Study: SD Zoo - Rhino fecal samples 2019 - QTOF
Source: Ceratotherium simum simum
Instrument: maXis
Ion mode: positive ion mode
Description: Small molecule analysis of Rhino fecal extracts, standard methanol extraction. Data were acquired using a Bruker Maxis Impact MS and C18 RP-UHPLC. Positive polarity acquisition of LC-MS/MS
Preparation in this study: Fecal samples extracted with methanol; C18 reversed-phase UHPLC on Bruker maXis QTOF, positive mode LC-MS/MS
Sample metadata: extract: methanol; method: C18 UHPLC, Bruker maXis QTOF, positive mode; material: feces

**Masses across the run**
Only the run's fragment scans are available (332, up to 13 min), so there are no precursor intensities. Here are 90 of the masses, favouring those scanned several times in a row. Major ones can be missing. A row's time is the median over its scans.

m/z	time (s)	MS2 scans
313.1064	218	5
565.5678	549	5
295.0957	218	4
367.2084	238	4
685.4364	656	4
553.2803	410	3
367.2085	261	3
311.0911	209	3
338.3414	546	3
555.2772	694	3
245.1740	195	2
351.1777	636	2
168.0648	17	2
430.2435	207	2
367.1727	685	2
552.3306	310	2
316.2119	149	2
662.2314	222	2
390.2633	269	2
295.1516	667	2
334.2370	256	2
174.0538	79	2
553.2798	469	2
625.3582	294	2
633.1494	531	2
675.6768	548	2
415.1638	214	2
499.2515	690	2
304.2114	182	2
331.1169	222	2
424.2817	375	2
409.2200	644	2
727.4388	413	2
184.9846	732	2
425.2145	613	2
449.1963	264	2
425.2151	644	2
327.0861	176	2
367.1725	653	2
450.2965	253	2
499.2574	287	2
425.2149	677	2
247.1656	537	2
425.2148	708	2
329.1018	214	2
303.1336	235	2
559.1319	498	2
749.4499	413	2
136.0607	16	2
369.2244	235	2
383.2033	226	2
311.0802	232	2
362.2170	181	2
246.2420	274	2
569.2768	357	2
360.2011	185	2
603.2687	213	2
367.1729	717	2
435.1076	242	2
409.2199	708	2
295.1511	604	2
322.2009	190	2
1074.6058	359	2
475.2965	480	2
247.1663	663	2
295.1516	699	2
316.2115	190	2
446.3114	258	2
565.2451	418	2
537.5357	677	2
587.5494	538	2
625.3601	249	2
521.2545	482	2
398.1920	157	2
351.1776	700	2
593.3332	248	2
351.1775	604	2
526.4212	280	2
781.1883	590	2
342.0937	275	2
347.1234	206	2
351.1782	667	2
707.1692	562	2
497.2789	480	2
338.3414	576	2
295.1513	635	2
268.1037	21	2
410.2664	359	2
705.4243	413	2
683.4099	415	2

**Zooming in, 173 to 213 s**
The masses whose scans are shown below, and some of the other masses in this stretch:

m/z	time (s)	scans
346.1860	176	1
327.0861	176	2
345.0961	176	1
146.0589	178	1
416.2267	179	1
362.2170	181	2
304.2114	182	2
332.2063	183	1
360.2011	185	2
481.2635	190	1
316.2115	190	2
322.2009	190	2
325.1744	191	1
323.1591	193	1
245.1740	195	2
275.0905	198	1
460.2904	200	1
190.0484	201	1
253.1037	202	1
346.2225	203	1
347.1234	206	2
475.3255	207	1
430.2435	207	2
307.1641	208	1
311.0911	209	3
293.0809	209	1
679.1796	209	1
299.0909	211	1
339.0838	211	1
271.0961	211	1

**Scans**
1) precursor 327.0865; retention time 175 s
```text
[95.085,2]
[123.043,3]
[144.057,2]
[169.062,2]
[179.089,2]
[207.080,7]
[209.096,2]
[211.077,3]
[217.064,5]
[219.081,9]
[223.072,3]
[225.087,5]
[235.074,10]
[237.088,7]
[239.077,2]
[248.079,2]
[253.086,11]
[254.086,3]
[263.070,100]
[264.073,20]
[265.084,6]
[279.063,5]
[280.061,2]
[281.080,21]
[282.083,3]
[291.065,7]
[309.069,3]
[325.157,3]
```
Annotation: Ion C18H15O6+, likely [M+H]+ of C18H14O6; structure open.
Fragment ions:
- 291.065 C18H11O4+
- 281.080 C17H13O4+
- 279.063 C17H11O4+
- 265.084 C17H13O3+
- 263.070 C17H11O3+
- 237.088 C16H13O2+
- 235.074 C16H11O2+
- 217.064 C16H9O+
- 207.080 C15H11O+

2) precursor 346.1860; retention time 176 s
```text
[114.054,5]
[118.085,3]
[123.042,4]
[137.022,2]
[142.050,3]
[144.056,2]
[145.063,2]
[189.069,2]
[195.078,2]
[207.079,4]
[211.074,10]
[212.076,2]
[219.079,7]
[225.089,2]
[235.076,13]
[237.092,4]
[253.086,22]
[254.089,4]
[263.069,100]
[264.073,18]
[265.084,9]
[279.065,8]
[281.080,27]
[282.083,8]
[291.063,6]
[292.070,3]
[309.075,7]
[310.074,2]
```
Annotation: Likely metal adduct ion.

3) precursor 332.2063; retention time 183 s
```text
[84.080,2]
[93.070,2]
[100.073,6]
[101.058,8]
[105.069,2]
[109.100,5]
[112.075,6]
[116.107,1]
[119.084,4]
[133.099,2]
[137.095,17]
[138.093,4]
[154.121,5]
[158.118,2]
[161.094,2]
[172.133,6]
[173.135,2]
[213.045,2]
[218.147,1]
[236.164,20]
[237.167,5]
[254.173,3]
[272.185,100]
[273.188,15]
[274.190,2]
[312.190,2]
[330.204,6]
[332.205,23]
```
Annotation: Ion C16H30NO6+, likely [M+H]+ of C16H29NO6; structure open.
Fragment ions:
- 272.185 C14H26NO4+
- 236.164 C14H22NO2+
- 172.133 C9H18NO2+
- 154.121 C9H16NO+
- 137.095 C9H13O+
- 112.075 C6H10NO+
- 109.100 C8H13+
- 101.058 C5H9O2+

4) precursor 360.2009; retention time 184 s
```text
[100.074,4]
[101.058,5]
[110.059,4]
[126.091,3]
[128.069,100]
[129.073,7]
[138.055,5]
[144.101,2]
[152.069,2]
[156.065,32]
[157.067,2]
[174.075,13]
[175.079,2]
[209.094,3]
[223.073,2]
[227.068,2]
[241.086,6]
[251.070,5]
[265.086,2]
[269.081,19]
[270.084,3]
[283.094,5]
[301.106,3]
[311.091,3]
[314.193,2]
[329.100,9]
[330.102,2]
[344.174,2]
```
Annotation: Ion C17H30NO7+, likely [M+H]+ of C17H29NO7; structure open. A better scan would help confirm this.
Fragment ions:
- 174.075 C7H12NO4+
- 156.065 C7H10NO3+
- 138.055 C7H8NO2+
- 128.069 C6H10NO2+
- 110.059 C6H8NO+
- 101.058 C5H9O2+

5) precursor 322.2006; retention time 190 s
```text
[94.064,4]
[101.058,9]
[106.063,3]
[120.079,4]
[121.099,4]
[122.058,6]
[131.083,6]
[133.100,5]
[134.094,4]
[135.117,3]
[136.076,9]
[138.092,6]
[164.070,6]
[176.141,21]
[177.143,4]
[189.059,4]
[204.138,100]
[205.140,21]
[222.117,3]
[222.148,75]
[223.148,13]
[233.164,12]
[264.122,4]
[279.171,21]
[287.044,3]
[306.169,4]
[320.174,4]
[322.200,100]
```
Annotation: Ion formula probably C18H28NO4+.
Chance of each structure for C18H27NO4 [M+H]+:
- CCCCCCC1=CC(=NOC(=O)CCCOC)C(C)=CC1=O: 12%
- none of these: 88%
Fragment ions:
- 322.200 C18H28NO4+ (precursor)
- 306.169 C17H24NO4+
- 222.148 C13H20NO2+
- 204.138 C13H18NO+
- 164.070 C9H10NO2+
- 136.076 C8H10NO+
- 133.100 C10H13+
- 122.058 C7H8NO+
- 101.058 C5H9O2+

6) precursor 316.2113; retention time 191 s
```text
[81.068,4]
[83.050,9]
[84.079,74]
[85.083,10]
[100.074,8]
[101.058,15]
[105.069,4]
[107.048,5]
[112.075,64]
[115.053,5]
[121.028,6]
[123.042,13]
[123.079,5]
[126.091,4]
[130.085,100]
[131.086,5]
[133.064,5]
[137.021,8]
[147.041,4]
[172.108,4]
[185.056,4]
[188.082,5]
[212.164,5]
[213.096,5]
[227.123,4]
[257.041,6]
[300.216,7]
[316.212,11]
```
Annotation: Ion formula probably C16H30NO5+.
Fragment ions:
- 316.212 C16H30NO5+ (precursor)
- 212.164 C12H22NO2+
- 133.064 C9H9O+
- 130.085 C6H12NO2+
- 123.079 C8H11O+
- 123.042 C7H7O2+
- 121.028 C7H5O2+
- 115.053 C9H7+
- 112.075 C6H10NO+
- 107.048 C7H7O+
- 105.069 C8H9+
- 101.058 C5H9O2+
- 100.074 C5H10NO+
- 84.079 C5H10N+

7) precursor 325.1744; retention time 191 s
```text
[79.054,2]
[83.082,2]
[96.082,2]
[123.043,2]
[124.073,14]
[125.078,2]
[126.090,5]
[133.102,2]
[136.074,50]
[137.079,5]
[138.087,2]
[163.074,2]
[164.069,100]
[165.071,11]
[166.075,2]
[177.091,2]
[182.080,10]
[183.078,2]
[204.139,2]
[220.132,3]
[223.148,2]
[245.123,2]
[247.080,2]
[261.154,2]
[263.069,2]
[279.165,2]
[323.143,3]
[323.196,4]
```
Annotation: Ion C16H25N2O5+, likely [M+H]+ of C16H24N2O5; structure open. A better scan would help confirm this.
Fragment ions:
- 182.080 C9H12NO3+
- 164.069 C9H10NO2+
- 136.074 C8H10NO+
- 126.090 C7H12NO+

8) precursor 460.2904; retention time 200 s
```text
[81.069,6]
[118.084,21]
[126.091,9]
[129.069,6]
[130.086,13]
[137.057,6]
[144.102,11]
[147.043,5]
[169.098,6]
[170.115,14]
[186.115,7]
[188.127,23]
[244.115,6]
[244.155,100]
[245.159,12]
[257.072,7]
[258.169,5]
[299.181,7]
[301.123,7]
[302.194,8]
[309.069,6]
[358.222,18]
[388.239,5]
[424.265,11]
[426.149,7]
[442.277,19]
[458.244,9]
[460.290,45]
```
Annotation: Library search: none. Formula: undetermined. Mass differences fit H2O to 442.277, 2 H2O to 424.265. Low-mass fragments fit 144.102 C7H14NO2+, 129.069 C10H9+, 126.091 C7H12NO+, 118.084 C5H12NO2+, 81.069 C6H9+.

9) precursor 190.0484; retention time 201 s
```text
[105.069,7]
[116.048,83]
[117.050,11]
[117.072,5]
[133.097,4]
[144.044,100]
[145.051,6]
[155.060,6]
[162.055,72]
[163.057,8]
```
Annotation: [M+H]+ of C10H7NO3; a weak lead is Kynurenic acid, O=C(O)c1cc(=O)c2ccccc2[nH]1 or something close to it. Likely class: Quinolines and derivatives.
Chance of each structure for C10H7NO3 [M+H]+:
- Kynurenic acid, O=C(O)c1cc(=O)c2ccccc2[nH]1: 48%
- 8-hydroxy-2-quinolinecarboxylic acid, O=C(O)c1ccc2cccc(O)c2n1: 5%
- none of these: 47%
Fragment ions:
- 162.055 C9H8NO2+
- 144.044 C9H6NO+
- 116.048 C8H6N+

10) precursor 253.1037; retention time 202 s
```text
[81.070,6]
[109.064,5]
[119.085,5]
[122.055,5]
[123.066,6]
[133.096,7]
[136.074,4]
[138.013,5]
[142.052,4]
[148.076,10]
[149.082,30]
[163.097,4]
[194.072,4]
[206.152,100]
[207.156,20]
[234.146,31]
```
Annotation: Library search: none. Formula: undetermined. Low-mass fragments fit 81.070 C6H9+.

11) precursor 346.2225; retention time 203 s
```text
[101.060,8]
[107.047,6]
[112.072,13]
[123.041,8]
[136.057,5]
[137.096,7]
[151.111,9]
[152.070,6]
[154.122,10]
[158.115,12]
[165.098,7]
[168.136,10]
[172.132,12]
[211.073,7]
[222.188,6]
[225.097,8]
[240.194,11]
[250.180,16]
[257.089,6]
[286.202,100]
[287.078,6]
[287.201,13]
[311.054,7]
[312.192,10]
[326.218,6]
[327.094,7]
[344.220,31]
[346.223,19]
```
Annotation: Ion formula probably C17H32NO6+. A better scan would help confirm this.

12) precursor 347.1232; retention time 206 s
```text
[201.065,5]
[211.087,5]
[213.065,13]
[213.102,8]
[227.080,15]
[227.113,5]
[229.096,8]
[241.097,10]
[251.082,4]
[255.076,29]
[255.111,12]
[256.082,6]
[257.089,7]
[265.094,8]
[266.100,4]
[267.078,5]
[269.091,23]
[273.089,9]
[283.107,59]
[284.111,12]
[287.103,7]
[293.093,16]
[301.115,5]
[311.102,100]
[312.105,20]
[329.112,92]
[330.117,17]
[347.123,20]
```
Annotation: Ion C17H19N2O6+, likely [M+H]+ of C17H18N2O6; structure open.
Chance of each structure for C17H18N2O6 [M+H]+:
- O=Cc1cc(CCC(=O)O)c(Cc2[nH]c(C=O)cc2CCC(=O)O)[nH]1: 20%
- none of these: 80%
Fragment ions:
- 347.123 C17H19N2O6+ (precursor)
- 329.112 C17H17N2O5+
- 311.102 C17H15N2O4+
- 301.115 C16H17N2O4+
- 283.107 C16H15N2O3+
- 269.091 C15H13N2O3+
- 266.100 C13H16NO5+
- 265.094 C16H13N2O2+
- 257.089 C14H13N2O3+
- 255.111 C15H15N2O2+
- 255.076 C14H11N2O3+
- 251.082 C15H11N2O2+
- 241.097 C14H13N2O2+
- 229.096 C13H13N2O2+
- 227.080 C13H11N2O2+
- 213.102 C13H13N2O+
- 213.065 C12H9N2O2+
- 201.065 C11H9N2O2+

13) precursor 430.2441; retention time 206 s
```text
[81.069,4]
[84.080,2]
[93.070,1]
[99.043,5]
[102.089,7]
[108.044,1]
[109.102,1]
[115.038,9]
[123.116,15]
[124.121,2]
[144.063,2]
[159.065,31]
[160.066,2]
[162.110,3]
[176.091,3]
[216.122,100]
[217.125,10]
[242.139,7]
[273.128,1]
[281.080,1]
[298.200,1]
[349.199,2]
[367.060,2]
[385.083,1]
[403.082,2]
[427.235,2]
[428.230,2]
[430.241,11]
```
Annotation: [M+H]+ of C21H35NO8, probably COC(=O)CCC(=O)OCCN1C(C)(C)CC(OC(=O)CCC(=O)OC)CC1(C)C. Likely class: Carboxylic acids and derivatives.
Chance of each structure for C21H35NO8 [M+H]+:
- COC(=O)CCC(=O)OCCN1C(C)(C)CC(OC(=O)CCC(=O)OC)CC1(C)C: 78%
- none of these: 22%
Fragment ions:
- 430.241 C21H36NO8+ (precursor)
- 242.139 C12H20NO4+
- 216.122 C10H18NO4+
- 159.065 C7H11O4+ (*CCOC(=O)CCC(=O)OC)
- 123.116 C9H15+
- 115.038 C5H7O3+ (*C(=O)CCC(=O)OC)
- 99.043 C5H7O2+
- 81.069 C6H9+

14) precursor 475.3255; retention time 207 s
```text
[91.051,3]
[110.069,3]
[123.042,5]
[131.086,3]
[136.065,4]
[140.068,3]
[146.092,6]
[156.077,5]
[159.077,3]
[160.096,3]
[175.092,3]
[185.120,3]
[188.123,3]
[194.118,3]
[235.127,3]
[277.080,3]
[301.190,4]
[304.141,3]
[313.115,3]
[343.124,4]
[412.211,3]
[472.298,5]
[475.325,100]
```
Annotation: [M+Na]+ of C24H44N4O4; best candidate, uncertain: O=C1CCCCC(=O)NCCCCCCNC(=O)CCCCC(=O)NCCCCCCN1. Likely class: Lactams. This ion alone may not settle the call.
Fragment ions:
- 475.325 C24H44N4NaO4+ (precursor)
- 160.096 C7H14NO3+
- 159.077 C9H12NaO+
- 131.086 C10H11+
- 123.042 C7H7O2+

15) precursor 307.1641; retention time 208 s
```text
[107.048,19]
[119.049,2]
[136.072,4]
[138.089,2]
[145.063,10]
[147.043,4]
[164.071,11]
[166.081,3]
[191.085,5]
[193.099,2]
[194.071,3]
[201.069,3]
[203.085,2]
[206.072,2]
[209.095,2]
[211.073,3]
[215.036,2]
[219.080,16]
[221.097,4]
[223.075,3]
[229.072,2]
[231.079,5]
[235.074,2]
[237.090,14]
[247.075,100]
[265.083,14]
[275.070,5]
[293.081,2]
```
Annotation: Ion formula probably C16H23N2O4+. A better scan would help confirm this. Much of the strong signal is not assigned to this ion.

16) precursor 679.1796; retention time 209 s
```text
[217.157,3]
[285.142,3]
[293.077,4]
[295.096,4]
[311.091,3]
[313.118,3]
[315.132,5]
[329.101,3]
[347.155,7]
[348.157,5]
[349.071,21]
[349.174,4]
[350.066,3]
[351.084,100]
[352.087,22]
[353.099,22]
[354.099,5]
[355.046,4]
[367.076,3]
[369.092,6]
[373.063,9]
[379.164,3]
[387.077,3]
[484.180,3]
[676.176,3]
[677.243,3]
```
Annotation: Ion formula probably C36H32NaO12+.
Fragment ions:
- 315.132 C20H20NaO2+

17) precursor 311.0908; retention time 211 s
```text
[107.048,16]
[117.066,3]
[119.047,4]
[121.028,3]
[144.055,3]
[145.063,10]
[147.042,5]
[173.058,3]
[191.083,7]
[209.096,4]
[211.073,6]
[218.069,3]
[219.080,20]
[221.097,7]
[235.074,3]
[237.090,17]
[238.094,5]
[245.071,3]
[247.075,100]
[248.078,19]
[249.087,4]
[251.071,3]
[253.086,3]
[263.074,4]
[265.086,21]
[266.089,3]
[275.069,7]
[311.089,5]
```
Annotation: Ion C18H15O5+, likely [M+H]+ of C18H14O5; structure open.
Fragment ions:
- 311.089 C18H15O5+ (precursor)
- 275.069 C18H11O3+
- 247.075 C17H11O2+
- 237.090 C16H13O2+
- 219.080 C16H11O+
- 211.073 C14H11O2+
- 191.083 C15H11+
- 147.042 C9H7O2+
- 145.063 C10H9O+
- 107.048 C7H7O+

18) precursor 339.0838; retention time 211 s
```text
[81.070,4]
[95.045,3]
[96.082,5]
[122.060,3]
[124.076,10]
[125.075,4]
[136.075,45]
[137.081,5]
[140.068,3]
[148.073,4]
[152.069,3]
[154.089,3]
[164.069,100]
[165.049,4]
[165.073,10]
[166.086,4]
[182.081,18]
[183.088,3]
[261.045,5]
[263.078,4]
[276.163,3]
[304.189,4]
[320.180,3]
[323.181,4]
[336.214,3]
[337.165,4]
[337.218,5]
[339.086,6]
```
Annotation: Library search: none. Ranked ion formulas (unconfirmed): C14H15N2O8+, score 0.13. Low-mass fragments fit 124.076 C7H10NO+.

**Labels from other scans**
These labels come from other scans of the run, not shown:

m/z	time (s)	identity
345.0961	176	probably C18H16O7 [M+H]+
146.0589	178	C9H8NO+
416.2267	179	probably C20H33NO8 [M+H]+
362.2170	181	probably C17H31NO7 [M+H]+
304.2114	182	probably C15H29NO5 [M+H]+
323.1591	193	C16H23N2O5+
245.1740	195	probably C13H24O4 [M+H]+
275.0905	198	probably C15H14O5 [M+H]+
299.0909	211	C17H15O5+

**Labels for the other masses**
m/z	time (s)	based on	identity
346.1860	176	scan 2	probably a metal adduct ion
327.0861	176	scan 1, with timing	probably [M+H-H2O]+ of the molecule that gives 345.0961 (C18H16O7)
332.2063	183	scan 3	probably C16H29NO6 [M+H]+
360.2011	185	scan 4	probably C17H29NO7 [M+H]+
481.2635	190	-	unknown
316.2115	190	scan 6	tentatively C16H30NO5+
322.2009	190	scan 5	tentatively C18H28NO4+
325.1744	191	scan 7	probably C16H24N2O5 [M+H]+
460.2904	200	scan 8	unknown
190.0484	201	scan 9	tentatively Kynurenic acid or an isomer, C10H7NO3 [M+H]+
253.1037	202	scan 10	unknown
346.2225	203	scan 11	tentatively C17H32NO6+
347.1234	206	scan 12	probably C17H18N2O6 [M+H]+
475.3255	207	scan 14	tentatively O=C1CCCCC(=O)NCCCCCCNC(=O)CCCCC(=O)NCCCCCCN1, C24H44N4O4 [M+Na]+, usually a lab contaminant
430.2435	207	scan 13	likely COC(=O)CCC(=O)OCCN1C(C)(C)CC(OC(=O)CCC(=O)OC)CC1(C)C, C21H35NO8 [M+H]+, usually a lab contaminant
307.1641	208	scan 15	tentatively C16H23N2O4+ (the spectrum may be mixed)
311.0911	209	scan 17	probably C18H14O5 [M+H]+
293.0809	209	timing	probably [M+H-H2O]+ of the molecule that gives 311.0911 (C18H14O5)
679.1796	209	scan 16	tentatively C36H32NaO12+
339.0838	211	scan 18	unknown
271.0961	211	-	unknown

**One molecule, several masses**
- At 176 s, 2 masses probably come from one molecule, C18H16O7: 345.0961 [M+H]+ and 327.0861 [M+H-H2O]+.
- At 209 s, 2 masses probably come from one molecule, C18H14O5: 311.0911 [M+H]+ and 293.0809 [M+H-H2O]+.